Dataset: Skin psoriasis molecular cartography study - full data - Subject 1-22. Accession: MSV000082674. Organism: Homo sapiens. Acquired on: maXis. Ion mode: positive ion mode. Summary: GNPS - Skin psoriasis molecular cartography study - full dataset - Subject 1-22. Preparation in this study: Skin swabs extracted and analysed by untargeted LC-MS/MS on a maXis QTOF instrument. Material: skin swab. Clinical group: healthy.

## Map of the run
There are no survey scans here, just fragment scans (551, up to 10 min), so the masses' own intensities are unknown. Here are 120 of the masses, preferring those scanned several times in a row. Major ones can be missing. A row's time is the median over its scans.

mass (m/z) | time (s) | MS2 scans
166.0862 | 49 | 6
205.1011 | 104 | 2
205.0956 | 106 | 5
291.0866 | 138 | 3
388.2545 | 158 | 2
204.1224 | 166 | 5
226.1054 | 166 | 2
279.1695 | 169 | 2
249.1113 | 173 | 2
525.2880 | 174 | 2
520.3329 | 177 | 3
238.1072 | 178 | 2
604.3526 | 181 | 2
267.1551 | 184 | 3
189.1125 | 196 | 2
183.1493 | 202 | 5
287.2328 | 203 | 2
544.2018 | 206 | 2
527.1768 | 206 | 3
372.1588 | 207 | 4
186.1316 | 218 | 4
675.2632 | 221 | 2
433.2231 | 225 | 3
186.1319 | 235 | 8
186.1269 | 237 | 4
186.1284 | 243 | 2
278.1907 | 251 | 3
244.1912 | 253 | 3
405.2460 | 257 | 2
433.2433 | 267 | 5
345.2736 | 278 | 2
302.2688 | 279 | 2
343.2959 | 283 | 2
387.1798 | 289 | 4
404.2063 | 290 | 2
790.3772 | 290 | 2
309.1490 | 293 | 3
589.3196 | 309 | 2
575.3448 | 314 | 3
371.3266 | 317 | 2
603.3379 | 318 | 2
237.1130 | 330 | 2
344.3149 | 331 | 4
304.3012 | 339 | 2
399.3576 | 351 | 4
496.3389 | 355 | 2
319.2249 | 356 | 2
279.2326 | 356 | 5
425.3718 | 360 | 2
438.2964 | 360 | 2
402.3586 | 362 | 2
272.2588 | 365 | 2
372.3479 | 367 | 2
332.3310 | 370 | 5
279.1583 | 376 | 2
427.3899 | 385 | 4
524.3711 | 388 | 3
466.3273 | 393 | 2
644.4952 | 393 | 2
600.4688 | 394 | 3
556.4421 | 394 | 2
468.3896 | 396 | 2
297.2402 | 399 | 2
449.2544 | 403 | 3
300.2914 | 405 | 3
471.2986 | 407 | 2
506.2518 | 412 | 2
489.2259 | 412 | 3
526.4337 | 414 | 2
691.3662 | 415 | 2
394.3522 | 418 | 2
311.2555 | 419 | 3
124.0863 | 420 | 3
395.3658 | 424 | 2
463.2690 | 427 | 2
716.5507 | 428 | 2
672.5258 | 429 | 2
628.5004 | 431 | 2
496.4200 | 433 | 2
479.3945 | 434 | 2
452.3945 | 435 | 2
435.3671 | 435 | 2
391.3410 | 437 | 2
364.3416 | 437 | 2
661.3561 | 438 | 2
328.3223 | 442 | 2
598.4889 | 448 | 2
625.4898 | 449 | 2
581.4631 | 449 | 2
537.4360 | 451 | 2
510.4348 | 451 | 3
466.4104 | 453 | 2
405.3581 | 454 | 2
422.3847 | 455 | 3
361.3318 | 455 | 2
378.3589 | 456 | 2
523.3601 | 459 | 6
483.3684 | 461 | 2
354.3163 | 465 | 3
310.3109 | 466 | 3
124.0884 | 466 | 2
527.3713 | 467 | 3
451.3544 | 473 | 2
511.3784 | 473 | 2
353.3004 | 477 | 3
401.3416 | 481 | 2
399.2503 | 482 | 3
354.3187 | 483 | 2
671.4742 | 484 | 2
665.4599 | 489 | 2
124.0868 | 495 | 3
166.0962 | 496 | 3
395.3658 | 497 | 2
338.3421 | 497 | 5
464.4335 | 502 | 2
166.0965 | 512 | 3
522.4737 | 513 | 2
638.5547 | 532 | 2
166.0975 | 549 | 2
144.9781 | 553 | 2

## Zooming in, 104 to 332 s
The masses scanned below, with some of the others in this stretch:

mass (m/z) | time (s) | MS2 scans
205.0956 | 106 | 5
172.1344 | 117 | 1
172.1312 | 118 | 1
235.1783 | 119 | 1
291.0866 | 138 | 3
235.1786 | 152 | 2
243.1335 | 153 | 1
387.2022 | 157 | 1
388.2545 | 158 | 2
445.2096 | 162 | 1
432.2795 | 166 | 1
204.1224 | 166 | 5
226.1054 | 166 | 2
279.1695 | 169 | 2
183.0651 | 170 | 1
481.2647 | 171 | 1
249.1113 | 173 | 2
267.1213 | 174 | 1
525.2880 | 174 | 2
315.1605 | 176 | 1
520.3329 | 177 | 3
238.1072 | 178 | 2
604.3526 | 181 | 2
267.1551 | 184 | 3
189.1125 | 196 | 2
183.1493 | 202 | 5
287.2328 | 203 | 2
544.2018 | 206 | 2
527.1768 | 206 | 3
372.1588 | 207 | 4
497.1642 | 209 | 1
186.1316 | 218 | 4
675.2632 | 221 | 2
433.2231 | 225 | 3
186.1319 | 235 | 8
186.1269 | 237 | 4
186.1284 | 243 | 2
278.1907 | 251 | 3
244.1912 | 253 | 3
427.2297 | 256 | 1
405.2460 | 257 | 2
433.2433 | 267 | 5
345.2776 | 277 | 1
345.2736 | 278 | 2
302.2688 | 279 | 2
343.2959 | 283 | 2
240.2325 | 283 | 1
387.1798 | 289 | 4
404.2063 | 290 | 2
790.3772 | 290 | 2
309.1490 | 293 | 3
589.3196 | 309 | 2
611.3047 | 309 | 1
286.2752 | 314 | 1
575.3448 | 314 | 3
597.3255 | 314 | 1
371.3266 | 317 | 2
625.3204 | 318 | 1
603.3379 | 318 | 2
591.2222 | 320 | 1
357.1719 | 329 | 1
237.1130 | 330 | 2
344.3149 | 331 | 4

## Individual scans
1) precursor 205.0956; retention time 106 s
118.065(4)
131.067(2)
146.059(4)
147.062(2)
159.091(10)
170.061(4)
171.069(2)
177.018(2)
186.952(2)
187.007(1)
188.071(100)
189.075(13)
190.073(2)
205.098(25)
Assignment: [M+H]+ of C11H12N2O2, probably Tryptophan, NC(Cc1c[nH]c2ccccc12)C(=O)O. Confidence 0.78. Likely class: Indoles and derivatives.
Peaks: 205.098 precursor; 188.071 C11H10NO2+ (loss of NH3); 159.091 C10H11N2+ tryptophan immonium; 118.065 C8H8N+ (loss of C3H5NO2)
Candidates for C11H12N2O2 [M+H]+, with the chance of each: 0.78 Tryptophan, NC(Cc1c[nH]c2ccccc12)C(=O)O; 0.22 none of these

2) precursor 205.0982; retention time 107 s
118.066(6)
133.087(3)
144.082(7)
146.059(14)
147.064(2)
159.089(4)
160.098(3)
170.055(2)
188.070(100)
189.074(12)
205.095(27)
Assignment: [M+H]+ of C11H12N2O2, probably Tryptophan, NC(Cc1c[nH]c2ccccc12)C(=O)O. Confidence 0.84.
Peaks: 205.095 precursor; 188.070 C11H10NO2+ (loss of NH3); 146.059 C9H8NO+ (loss of C2H5NO); 144.082 C10H10N+ (loss of CH3NO2); 118.066 C8H8N+ (loss of C3H5NO2)
Candidates for C11H12N2O2 [M+H]+, with the chance of each: 0.84 Tryptophan, NC(Cc1c[nH]c2ccccc12)C(=O)O; 0.16 none of these

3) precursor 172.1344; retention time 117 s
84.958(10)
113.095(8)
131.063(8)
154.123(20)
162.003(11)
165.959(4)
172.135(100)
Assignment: Losses from the precursor: H2O to 154.123. By mass alone: 154.123 C9H16NO+. Formula: undetermined. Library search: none.

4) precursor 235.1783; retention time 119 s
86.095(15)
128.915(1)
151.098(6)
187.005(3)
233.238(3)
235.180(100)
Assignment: Ion formula C14H23N2O+; adduct and structure open. This scan alone may not settle the call.

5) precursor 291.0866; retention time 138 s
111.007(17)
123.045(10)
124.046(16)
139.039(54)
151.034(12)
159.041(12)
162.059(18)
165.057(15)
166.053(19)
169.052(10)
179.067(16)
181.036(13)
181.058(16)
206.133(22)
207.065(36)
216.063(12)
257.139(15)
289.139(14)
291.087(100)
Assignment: Tentatively epicatechin, Oc1cc(O)c2c(c1)OC(c1ccc(O)c(O)c1)C(O)C2 or a related isomer (C15H14O6, [M+H]+).

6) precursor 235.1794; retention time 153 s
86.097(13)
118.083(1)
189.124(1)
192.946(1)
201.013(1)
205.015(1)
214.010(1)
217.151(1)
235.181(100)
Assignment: Ion C14H23N2O+, likely [M+H]+ of C14H22N2O; structure open. Confidence 0.71. Likely class: Benzene and substituted derivatives.
Peaks: 235.181 precursor; 86.097 C5H12N+ (loss of C9H11NO)

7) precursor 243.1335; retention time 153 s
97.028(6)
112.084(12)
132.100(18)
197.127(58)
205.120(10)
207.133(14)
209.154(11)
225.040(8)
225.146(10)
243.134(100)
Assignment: Ion formula C11H19N2O4+; adduct and structure open. This scan alone may not settle the call.

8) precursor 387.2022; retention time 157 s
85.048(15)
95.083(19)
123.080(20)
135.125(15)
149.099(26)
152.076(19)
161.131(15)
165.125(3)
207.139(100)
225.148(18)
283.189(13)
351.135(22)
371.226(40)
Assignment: Ion C19H31O8+, likely [M+H]+ of C19H30O8; structure open.

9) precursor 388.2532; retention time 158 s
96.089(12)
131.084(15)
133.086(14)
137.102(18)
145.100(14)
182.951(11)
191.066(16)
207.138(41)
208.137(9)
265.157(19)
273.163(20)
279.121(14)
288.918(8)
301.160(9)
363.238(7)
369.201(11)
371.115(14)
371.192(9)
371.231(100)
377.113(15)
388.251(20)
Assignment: Ion formula C16H38NO9+; adduct and structure open. This scan alone may not settle the call.

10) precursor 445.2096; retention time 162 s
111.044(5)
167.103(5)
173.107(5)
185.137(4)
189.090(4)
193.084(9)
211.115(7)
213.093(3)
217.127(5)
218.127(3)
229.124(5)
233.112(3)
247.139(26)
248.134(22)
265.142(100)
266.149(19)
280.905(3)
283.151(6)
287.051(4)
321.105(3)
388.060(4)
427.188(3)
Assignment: Tentatively dihydrophaseic acid 4-O-glucoside, CC(C=CC1(O)C2(C)COC1(C)CC(OC1OC(CO)C(O)C(O)C1O)C2)=CC(=O)O or a related isomer (C21H32O10, [M+H]+). This scan alone may not settle the call. Confidence 0.53.
Peaks: 266.149 C15H22O4+•; 265.142 C15H21O4+ (loss of C6H12O6); 229.124 C15H17O2+; 189.090 C12H13O2+; 111.044 C6H7O2+
Candidates for C21H32O10 [M+H]+, with the chance of each: 0.42 dihydrophaseic acid 4-O-glucoside, CC(C=CC1(O)C2(C)COC1(C)CC(OC1OC(CO)C(O)C(O)C1O)C2)=CC(=O)O; 0.58 none of these

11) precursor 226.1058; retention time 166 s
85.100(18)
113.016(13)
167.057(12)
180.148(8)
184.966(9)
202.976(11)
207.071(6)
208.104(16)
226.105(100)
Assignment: Ion formula C9H17NNaO4+; adduct and structure open. This ion alone may not settle the call.

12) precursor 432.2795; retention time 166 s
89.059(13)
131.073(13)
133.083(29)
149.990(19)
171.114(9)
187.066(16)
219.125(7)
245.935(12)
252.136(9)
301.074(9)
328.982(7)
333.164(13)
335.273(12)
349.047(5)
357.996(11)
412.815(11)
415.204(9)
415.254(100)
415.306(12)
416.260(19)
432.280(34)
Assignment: Tentative composition C18H42NO10+. This scan alone may not settle the call.

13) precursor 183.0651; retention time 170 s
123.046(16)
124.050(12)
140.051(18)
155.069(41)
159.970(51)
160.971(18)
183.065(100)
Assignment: Ion formula C9H11O4+; adduct and structure open.

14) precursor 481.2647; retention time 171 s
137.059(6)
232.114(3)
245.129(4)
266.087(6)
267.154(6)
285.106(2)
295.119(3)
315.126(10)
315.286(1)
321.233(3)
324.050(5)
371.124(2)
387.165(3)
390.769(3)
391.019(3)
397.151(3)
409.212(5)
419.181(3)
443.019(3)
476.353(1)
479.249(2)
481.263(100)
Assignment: Tentative composition C20H42NaO11+. This ion alone may not settle the call.

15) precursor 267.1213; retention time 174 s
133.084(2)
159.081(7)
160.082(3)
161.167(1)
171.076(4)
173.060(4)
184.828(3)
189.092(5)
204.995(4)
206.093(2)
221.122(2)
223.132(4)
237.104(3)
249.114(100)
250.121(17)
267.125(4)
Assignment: Tentative composition C14H19O5+. This scan alone may not settle the call.

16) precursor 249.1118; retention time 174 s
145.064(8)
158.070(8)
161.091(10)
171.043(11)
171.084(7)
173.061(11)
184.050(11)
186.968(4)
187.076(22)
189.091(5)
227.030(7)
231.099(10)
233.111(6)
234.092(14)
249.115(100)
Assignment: Losses from the precursor: C2H4O2 to 189.091. Formula: undetermined. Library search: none.

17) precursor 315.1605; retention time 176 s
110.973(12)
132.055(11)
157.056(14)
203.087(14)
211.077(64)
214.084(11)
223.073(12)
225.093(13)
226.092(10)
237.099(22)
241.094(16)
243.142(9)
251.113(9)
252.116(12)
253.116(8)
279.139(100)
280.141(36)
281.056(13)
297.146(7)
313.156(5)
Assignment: Ion formula C19H23O4+; adduct and structure open. This scan alone may not settle the call.

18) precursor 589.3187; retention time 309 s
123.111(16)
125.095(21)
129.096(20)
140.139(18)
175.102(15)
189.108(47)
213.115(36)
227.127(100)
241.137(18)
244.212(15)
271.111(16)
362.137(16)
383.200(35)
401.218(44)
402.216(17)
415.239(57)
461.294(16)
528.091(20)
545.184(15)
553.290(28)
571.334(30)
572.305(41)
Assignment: Ion formula C29H49O12+; adduct and structure open. This scan alone may not settle the call. Much of the strong signal is not assigned to this ion.

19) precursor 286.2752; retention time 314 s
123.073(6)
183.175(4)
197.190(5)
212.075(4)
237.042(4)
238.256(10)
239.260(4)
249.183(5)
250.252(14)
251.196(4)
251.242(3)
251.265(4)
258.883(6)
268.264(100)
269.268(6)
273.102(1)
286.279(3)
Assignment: Ion C17H36NO2+, likely [M+H]+ of C17H35NO2; structure open. This scan alone may not settle the call. Confidence 0.89.
Peaks: 268.264 C17H34NO+ (loss of H2O); 250.252 C17H32N+ (loss of 2 H2O); 197.190 C13H25O+ (loss of C4H11NO)

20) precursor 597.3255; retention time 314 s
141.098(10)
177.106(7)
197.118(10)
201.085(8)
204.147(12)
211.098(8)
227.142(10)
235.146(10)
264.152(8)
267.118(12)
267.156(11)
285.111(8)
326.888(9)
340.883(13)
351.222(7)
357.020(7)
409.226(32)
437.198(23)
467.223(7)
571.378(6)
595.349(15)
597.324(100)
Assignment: Tentative composition C29H50NaO11+. This scan alone may not settle the call.

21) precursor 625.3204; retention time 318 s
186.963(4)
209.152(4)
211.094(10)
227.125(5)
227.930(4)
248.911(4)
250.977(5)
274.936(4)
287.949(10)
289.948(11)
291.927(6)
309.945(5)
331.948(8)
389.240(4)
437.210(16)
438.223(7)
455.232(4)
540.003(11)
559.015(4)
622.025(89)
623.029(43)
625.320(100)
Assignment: Tentative composition C30H50NaO12+. This scan alone may not settle the call. Much of the strong signal is not assigned to this ion.

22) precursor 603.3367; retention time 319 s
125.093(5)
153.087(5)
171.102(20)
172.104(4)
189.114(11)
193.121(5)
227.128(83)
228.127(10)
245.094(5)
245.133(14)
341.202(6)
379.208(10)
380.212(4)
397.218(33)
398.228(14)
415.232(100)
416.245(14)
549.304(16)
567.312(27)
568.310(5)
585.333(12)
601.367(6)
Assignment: Tentative composition C30H51O12+.
Peaks: 567.312 C30H47O10+ (loss of 2 H2O); 549.304 C30H45O9+ (loss of 3 H2O); 415.232 C21H35O8+ (loss of C9H16O4); 398.228 C21H34O7+•; 379.208 C21H31O6+; 245.133 C19H17+; 245.094 C18H13O+; 227.128 C12H19O4+; 193.121 C12H17O2+; 171.102 C9H15O3+

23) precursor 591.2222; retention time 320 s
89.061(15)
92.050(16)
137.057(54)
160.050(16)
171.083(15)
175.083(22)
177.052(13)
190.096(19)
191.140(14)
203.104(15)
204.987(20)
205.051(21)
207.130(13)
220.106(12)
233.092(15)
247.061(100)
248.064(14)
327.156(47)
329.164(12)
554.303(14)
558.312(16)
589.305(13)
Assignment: By mass alone: 92.050 C6H6N+, 89.061 C4H9O2+. Formula: undetermined. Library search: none.

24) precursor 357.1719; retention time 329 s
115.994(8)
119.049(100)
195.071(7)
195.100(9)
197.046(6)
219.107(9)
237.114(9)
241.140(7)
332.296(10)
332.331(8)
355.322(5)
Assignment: Tentative composition C21H25O5+. This scan alone may not settle the call. Confidence 0.77.
Peaks: 195.100 C11H15O3+ (loss of C10H10O2); 119.049 C8H7O+

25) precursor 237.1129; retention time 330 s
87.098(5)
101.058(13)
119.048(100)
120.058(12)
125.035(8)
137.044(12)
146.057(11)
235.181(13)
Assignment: Ion formula C13H17O4+; adduct and structure open. Confidence 0.95. Likely class: Benzene and substituted derivatives. This scan alone may not settle the call.
Peaks: 119.048 C8H7O+ (loss of C5H10O3)

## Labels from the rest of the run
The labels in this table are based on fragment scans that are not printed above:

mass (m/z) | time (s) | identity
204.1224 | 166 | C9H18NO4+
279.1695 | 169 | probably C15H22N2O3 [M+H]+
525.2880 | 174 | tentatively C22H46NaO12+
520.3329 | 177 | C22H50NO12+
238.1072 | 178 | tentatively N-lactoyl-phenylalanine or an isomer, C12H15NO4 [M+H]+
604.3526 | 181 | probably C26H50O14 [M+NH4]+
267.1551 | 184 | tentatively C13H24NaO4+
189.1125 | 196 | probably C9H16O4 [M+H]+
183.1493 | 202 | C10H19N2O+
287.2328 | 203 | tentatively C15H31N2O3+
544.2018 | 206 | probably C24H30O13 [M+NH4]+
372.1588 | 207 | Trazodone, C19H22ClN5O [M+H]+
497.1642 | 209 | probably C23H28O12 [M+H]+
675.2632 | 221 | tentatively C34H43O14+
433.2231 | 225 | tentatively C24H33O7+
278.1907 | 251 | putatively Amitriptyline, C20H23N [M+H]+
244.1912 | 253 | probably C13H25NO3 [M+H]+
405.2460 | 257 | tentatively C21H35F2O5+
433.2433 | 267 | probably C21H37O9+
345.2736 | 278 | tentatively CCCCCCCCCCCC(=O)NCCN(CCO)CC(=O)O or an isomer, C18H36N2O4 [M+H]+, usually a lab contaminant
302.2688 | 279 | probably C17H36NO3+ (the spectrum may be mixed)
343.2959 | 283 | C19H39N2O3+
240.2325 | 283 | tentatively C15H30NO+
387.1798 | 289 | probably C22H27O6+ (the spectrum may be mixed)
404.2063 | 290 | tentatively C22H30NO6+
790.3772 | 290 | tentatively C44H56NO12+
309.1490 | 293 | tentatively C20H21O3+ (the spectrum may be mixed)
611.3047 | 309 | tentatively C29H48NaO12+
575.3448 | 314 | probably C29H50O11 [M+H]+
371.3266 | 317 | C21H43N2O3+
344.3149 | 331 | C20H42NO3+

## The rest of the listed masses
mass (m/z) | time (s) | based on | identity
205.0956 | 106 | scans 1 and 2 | likely Tryptophan, C11H12N2O2 [M+H]+
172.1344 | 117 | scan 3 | unknown
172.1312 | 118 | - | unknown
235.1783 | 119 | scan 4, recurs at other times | probably C14H23N2O+ (perhaps background, or a peak's tail)
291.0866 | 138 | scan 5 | tentatively epicatechin or an isomer, C15H14O6 [M+H]+
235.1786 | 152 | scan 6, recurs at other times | probably C14H22N2O [M+H]+ (perhaps background, or a peak's tail)
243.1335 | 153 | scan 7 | probably C11H19N2O4+
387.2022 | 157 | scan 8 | probably C19H30O8 [M+H]+
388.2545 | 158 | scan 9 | probably C16H38NO9+
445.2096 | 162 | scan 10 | tentatively dihydrophaseic acid 4-O-glucoside or an isomer, C21H32O10 [M+H]+
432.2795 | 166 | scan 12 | tentatively C18H42NO10+
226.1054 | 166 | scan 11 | probably C9H17NNaO4+
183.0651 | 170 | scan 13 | probably C9H11O4+
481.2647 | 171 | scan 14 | tentatively C20H42NaO11+
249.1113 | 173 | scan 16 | unknown
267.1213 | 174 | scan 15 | tentatively C14H19O5+
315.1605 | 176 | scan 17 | probably C19H23O4+
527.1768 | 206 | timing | probably [M+H]+ of the molecule that gives 544.2018 (C24H30O13)
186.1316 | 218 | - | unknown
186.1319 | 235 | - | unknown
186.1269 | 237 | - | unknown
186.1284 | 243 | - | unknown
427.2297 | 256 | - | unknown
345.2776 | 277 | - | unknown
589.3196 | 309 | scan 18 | probably C29H49O12+ (the spectrum may be mixed)
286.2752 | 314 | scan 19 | probably C17H35NO2 [M+H]+
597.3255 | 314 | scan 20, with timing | probably [M+Na]+ of the molecule that gives 575.3448 (C29H50O11)
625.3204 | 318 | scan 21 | tentatively C30H50NaO12+ (the spectrum may be mixed)
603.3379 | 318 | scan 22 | tentatively C30H51O12+
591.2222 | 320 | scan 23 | unknown
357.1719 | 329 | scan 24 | tentatively C21H25O5+
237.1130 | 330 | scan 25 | probably C13H17O4+

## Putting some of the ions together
- At 206 s, 2 masses probably come from one molecule, C24H30O13: 544.2018 [M+NH4]+ and 527.1768 [M+H]+.
- At 314 s, 2 masses probably come from one molecule, C29H50O11: 575.3448 [M+H]+ and 597.3255 [M+Na]+.